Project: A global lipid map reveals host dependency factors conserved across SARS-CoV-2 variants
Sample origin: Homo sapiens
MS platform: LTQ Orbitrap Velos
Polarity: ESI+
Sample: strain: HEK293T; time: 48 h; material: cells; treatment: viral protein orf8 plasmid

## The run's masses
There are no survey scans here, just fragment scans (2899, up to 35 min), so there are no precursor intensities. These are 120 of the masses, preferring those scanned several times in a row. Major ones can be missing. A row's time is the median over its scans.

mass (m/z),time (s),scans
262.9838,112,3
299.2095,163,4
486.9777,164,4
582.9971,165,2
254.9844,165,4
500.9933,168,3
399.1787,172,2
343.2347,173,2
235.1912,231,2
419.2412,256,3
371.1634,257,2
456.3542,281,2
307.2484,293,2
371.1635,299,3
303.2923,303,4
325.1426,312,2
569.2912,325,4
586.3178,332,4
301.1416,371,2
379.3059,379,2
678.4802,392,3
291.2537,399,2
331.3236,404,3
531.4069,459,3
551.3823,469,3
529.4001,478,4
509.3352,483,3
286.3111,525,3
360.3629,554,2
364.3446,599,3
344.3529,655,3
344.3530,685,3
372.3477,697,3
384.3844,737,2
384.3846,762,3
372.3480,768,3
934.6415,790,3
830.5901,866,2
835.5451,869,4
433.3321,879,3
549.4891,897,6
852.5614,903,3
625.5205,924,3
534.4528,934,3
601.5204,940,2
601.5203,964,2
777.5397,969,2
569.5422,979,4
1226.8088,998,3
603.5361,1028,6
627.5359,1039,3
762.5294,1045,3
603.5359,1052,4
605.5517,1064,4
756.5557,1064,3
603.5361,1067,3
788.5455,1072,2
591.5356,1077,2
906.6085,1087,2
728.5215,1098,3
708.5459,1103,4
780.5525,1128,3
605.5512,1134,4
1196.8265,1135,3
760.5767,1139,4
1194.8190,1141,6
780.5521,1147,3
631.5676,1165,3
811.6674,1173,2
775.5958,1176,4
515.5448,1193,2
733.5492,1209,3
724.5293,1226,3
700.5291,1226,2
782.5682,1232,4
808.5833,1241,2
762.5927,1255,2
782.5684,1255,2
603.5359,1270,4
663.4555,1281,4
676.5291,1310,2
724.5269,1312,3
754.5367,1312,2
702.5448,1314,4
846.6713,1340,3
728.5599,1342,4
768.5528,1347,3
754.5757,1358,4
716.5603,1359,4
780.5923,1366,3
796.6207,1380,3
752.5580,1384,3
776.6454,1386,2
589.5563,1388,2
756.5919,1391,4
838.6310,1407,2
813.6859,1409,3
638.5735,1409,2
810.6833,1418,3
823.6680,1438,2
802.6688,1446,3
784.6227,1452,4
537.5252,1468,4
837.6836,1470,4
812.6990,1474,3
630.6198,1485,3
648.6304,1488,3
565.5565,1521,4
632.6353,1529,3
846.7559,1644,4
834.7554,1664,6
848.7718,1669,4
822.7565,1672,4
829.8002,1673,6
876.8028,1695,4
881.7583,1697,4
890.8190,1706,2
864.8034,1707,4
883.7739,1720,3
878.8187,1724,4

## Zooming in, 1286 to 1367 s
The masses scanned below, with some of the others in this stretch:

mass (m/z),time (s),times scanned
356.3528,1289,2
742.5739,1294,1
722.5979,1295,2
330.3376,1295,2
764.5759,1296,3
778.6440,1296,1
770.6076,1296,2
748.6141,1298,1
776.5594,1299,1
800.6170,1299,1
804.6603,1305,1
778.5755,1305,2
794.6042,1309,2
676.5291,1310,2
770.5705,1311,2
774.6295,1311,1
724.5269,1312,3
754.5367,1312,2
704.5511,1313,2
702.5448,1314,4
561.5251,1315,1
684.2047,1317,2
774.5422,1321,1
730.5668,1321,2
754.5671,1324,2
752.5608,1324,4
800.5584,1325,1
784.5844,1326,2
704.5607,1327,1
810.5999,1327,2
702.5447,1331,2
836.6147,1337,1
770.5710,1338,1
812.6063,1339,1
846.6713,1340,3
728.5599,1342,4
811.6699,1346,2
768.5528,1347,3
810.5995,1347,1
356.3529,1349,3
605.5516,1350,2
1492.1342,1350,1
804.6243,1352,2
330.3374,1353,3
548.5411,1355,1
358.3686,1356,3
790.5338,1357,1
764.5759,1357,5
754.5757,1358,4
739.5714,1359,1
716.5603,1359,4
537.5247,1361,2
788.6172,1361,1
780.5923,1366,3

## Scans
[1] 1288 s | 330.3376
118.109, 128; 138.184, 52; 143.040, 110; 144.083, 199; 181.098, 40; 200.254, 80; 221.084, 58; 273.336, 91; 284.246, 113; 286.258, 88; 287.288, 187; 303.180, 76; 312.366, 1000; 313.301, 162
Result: Ion formula probably C20H44NO2+. Some main peaks are unassigned, so the spectrum may be mixed.

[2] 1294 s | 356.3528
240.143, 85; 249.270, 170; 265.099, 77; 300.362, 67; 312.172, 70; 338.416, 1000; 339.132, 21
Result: The ion is C22H46NO2+. Some main peaks are unassigned, so the spectrum may be mixed.

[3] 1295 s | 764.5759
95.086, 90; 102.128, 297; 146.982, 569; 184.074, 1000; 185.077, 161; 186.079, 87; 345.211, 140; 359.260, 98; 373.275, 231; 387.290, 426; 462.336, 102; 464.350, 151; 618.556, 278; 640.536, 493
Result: Small ions: 102.128 C6H16N+, 95.086 C7H11+.

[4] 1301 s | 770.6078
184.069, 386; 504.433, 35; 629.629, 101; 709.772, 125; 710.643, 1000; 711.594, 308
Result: Ion formula probably C44H85NO7P+. This scan alone may not settle the call. Some main peaks are unassigned, so the spectrum may be mixed.

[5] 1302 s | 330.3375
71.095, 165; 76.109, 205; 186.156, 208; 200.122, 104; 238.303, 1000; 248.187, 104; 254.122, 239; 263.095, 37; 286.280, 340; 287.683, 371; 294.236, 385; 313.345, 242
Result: Ion formula probably C20H44NO2+. Some main peaks are unassigned, so the spectrum may be mixed.

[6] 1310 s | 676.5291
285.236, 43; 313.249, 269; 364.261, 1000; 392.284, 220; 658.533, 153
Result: Ion C37H75NO7P+, likely [M+H]+ of C37H74NO7P; structure open. Confidence 0.94. Class: Glycerophospholipids.
Fragment ions: 364.261 C18H39NO4P+

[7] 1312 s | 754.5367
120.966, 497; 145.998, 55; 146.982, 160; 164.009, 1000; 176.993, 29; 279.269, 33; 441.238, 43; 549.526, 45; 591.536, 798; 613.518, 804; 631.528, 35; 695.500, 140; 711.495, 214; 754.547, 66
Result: Ion C40H78NNaO8P+, likely [M+Na]+ of C40H78NO8P; structure open. Confidence 0.95. Class: Glycerophospholipids.
Fragment ions: 145.998 C2H6NNaO3P+ | 146.982 C2H5NaO4P+ | 164.009 C2H8NNaO4P+ | 441.238 C21H39NaO6P+ | 549.526 C36H69O3+ | 591.536 C38H71O4+ (loss of C2H7NNaO4P) | 613.518 C38H70NaO4+ (loss of C2H8NO4P) | 695.500 C38H73NaO7P+ (loss of C2H5NO) | 711.495 C38H73NaO8P+ (loss of C2H5N)

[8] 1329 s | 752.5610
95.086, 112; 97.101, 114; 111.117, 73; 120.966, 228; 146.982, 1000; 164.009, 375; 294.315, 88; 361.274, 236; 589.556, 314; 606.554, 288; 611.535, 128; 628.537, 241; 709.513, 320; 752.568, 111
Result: The ion is C43H79NO7P+.

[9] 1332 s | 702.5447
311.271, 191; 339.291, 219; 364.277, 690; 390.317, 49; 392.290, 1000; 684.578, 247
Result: Ion formula probably C39H77NO7P+.

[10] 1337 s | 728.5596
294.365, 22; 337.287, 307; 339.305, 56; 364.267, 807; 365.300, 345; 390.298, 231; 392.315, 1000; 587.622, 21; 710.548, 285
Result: Ion formula probably C41H79NO7P+.

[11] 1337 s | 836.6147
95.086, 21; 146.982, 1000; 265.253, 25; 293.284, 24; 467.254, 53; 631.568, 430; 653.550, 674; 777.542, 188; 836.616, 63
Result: Ion C46H88NNaO8P+, likely [M+Na]+ of C46H88NO8P; structure open. Confidence 0.82. Class: Glycerophospholipids. This scan alone may not settle the call.
Fragment ions: 146.982 C2H5NaO4P+ | 467.254 C23H41NaO6P+ | 631.568 C41H75O4+ | 777.542 C43H79NaO8P+ (loss of C3H9N) | 836.616 C46H88NNaO8P+ (precursor)

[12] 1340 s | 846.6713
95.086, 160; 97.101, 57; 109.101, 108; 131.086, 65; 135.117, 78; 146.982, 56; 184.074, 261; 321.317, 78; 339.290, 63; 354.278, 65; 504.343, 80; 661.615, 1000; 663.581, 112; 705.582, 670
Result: Small ions: 135.117 C10H15+, 131.086 C10H11+, 109.101 C8H13+, 97.101 C7H13+, 95.086 C7H11+.

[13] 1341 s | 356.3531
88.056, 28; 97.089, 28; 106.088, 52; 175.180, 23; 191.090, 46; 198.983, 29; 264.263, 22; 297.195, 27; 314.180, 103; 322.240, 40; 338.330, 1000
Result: Ion formula probably C22H46NO2+. Some main peaks are unassigned, so the spectrum may be mixed.

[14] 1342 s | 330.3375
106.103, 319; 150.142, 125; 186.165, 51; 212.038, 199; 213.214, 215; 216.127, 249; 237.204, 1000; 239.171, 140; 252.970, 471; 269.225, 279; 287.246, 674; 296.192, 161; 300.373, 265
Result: Ion formula probably C20H44NO2+. Some main peaks are unassigned, so the spectrum may be mixed.

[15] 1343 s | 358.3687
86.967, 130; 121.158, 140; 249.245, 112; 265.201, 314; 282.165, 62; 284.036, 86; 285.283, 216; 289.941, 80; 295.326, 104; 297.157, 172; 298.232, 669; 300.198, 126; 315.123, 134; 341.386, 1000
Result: Ion formula probably C22H48NO2+.

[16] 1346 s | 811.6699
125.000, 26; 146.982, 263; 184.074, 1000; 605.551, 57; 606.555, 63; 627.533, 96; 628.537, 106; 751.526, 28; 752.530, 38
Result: [M+H]+ of SM 42:3;O2, C47H91N2O6P. Confidence 0.97.
Fragment ions: 184.074 C5H15NO4P+

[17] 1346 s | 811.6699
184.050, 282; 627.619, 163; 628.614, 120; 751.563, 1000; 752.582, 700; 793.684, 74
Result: Ion formula probably C47H92N2O6P+. This scan alone may not settle the call.

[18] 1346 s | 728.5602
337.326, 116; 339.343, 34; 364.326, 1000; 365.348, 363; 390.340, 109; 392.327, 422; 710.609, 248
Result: Ion formula probably C41H79NO7P+. This scan alone may not settle the call.

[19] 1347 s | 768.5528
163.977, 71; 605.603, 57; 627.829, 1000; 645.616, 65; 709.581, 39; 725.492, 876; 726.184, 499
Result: The ion is C41H80NNaO8P+. This scan alone may not settle the call. Some main peaks are unassigned, so the spectrum may be mixed.

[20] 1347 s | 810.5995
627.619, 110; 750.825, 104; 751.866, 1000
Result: Ion formula probably C44H86NNaO8P+. This scan alone may not settle the call. Some main peaks are unassigned, so the spectrum may be mixed.

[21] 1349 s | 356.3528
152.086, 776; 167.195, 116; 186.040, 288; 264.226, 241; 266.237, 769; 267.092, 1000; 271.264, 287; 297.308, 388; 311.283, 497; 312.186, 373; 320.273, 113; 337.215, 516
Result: The ion is C22H46NO2+. Some main peaks are unassigned, so the spectrum may be mixed.

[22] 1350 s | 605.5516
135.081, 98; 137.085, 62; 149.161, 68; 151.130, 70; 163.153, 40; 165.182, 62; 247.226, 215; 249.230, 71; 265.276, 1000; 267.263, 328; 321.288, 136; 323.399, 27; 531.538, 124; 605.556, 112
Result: Ion formula probably C39H73O4+. This scan alone may not settle the call. Some main peaks are unassigned, so the spectrum may be mixed.

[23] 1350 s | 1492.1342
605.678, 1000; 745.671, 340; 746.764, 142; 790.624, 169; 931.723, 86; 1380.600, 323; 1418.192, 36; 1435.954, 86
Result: Ion formula probably C82H161N2O16P2+. Another ion of the same compound would help confirm this. Some main peaks are unassigned, so the spectrum may be mixed.

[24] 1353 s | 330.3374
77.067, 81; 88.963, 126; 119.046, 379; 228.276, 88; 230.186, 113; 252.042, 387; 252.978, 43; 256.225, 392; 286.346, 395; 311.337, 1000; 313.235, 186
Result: Ion C20H44NO2+, likely [M+NH4]+ of C20H40O2; structure open. Some main peaks are unassigned, so the spectrum may be mixed.

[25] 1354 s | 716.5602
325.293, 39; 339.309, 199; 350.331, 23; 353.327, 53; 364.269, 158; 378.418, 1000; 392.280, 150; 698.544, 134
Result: Ion formula probably C40H79NO7P+. This scan alone may not settle the call. Some main peaks are unassigned, so the spectrum may be mixed.

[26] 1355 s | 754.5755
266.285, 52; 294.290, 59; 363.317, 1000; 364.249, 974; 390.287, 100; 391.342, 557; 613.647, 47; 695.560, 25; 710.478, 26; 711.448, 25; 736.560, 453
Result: The ion is C43H81NO7P+. This scan alone may not settle the call.

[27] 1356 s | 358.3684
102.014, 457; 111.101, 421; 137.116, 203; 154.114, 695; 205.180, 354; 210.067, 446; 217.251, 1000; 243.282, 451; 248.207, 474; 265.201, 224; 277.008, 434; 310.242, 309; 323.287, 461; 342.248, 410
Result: Ion formula probably C22H48NO2+.

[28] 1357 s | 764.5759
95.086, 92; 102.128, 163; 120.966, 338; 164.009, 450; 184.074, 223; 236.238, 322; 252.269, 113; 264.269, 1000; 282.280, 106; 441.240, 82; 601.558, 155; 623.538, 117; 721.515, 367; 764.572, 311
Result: Small ions: 102.128 C6H16N+, 95.086 C7H11+.

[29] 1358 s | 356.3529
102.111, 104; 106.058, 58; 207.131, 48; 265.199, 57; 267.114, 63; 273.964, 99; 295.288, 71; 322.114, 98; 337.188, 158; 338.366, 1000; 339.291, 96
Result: Ion formula probably C22H46NO2+. Some main peaks are unassigned, so the spectrum may be mixed.

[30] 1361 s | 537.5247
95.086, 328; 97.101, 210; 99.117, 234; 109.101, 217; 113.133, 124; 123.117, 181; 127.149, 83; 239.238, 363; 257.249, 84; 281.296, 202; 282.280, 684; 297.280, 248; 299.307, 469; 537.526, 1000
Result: Small ions: 123.117 C9H15+, 113.133 C8H17+, 109.101 C8H13+, 99.117 C7H15+, 97.101 C7H13+, 95.086 C7H11+.

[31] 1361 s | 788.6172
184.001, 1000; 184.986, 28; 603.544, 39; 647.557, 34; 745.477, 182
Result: Ion formula probably C44H87NO8P+. Confidence 0.61.
Fragment ions: 184.001 C3H7NO6P+

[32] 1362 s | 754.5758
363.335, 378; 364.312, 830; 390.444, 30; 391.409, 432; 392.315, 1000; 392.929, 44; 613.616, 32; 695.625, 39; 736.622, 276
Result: Ion formula probably C43H81NO7P+.

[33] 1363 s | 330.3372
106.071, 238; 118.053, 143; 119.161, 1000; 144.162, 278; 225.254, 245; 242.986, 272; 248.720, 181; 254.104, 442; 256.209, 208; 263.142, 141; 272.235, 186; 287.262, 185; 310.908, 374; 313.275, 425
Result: Ion formula probably C20H44NO2+. Some main peaks are unassigned, so the spectrum may be mixed.

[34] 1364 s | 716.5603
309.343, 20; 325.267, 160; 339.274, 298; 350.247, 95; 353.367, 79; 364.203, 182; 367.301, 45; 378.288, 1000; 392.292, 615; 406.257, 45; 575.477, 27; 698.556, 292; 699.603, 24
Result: Ion formula probably C40H79NO7P+.

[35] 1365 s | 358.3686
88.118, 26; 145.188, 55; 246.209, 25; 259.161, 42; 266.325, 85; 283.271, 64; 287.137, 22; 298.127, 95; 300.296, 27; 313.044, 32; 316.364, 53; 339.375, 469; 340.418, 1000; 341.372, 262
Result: Ion formula probably C22H48NO2+. Some main peaks are unassigned, so the spectrum may be mixed.

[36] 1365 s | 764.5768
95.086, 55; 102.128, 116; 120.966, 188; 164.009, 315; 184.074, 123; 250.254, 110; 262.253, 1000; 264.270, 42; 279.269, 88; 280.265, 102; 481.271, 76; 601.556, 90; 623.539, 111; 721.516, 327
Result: Small ions: 102.128 C6H16N+, 95.086 C7H11+.

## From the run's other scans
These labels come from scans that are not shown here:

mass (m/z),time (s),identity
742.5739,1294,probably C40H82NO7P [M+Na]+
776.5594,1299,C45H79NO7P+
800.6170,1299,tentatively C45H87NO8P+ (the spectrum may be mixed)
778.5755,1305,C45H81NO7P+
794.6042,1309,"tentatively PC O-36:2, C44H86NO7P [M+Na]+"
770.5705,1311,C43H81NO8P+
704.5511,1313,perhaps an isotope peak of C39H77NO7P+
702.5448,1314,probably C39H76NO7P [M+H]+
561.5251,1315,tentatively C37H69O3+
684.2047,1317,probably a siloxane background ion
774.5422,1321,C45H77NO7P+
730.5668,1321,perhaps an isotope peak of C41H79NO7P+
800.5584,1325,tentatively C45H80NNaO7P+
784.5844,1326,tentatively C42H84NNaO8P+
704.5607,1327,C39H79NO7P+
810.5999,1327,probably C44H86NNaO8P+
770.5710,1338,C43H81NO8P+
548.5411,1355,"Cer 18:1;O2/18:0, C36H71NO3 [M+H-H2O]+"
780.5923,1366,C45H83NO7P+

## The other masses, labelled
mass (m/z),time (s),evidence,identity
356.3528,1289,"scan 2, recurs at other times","probably C22H46NO2+ (the spectrum may be mixed) (perhaps background, or a peak's tail)"
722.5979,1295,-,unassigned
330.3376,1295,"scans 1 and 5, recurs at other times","tentatively C20H44NO2+ (the spectrum may be mixed) (perhaps background, or a peak's tail)"
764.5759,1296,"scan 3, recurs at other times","unassigned (perhaps background, or a peak's tail)"
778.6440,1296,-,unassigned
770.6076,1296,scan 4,tentatively C44H85NO7P+ (the spectrum may be mixed)
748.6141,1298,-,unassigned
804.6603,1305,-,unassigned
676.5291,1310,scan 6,probably C37H74NO7P [M+H]+
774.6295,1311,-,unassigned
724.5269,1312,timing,probably [M+Na]+ of the molecule that gives 702.5448 (C39H76NO7P)
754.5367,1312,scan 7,probably C40H78NO8P [M+Na]+
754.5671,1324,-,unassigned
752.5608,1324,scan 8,probably C43H79NO7P+
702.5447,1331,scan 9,tentatively C39H77NO7P+
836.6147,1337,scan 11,probably C46H88NO8P [M+Na]+
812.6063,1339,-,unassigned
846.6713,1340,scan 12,unassigned
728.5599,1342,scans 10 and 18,tentatively C41H79NO7P+
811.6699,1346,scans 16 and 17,"SM 42:3;O2, C47H91N2O6P [M+H]+"
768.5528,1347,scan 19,probably C41H80NNaO8P+ (the spectrum may be mixed)
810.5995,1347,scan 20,tentatively C44H86NNaO8P+ (the spectrum may be mixed)
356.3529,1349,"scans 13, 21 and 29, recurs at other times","tentatively C22H46NO2+ (the spectrum may be mixed) (perhaps background, or a peak's tail)"
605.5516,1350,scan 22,tentatively C39H73O4+ (the spectrum may be mixed)
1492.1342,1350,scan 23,tentatively C82H161N2O16P2+ (the spectrum may be mixed)
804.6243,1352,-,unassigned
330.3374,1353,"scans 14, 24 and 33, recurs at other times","probably C20H40O2 [M+NH4]+ (the spectrum may be mixed) (perhaps background, or a peak's tail)"
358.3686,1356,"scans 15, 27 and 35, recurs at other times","tentatively C22H48NO2+ (perhaps background, or a peak's tail)"
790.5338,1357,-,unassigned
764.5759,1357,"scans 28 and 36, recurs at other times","unassigned (perhaps background, or a peak's tail)"
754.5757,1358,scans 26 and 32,probably C43H81NO7P+
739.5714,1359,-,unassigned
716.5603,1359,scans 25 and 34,tentatively C40H79NO7P+ (the spectrum may be mixed)
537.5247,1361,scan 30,unassigned
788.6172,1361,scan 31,tentatively C44H87NO8P+

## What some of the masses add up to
- At 1314 s, 2 masses probably come from one molecule, C39H76NO7P: 702.5448 [M+H]+ and 724.5269 [M+Na]+.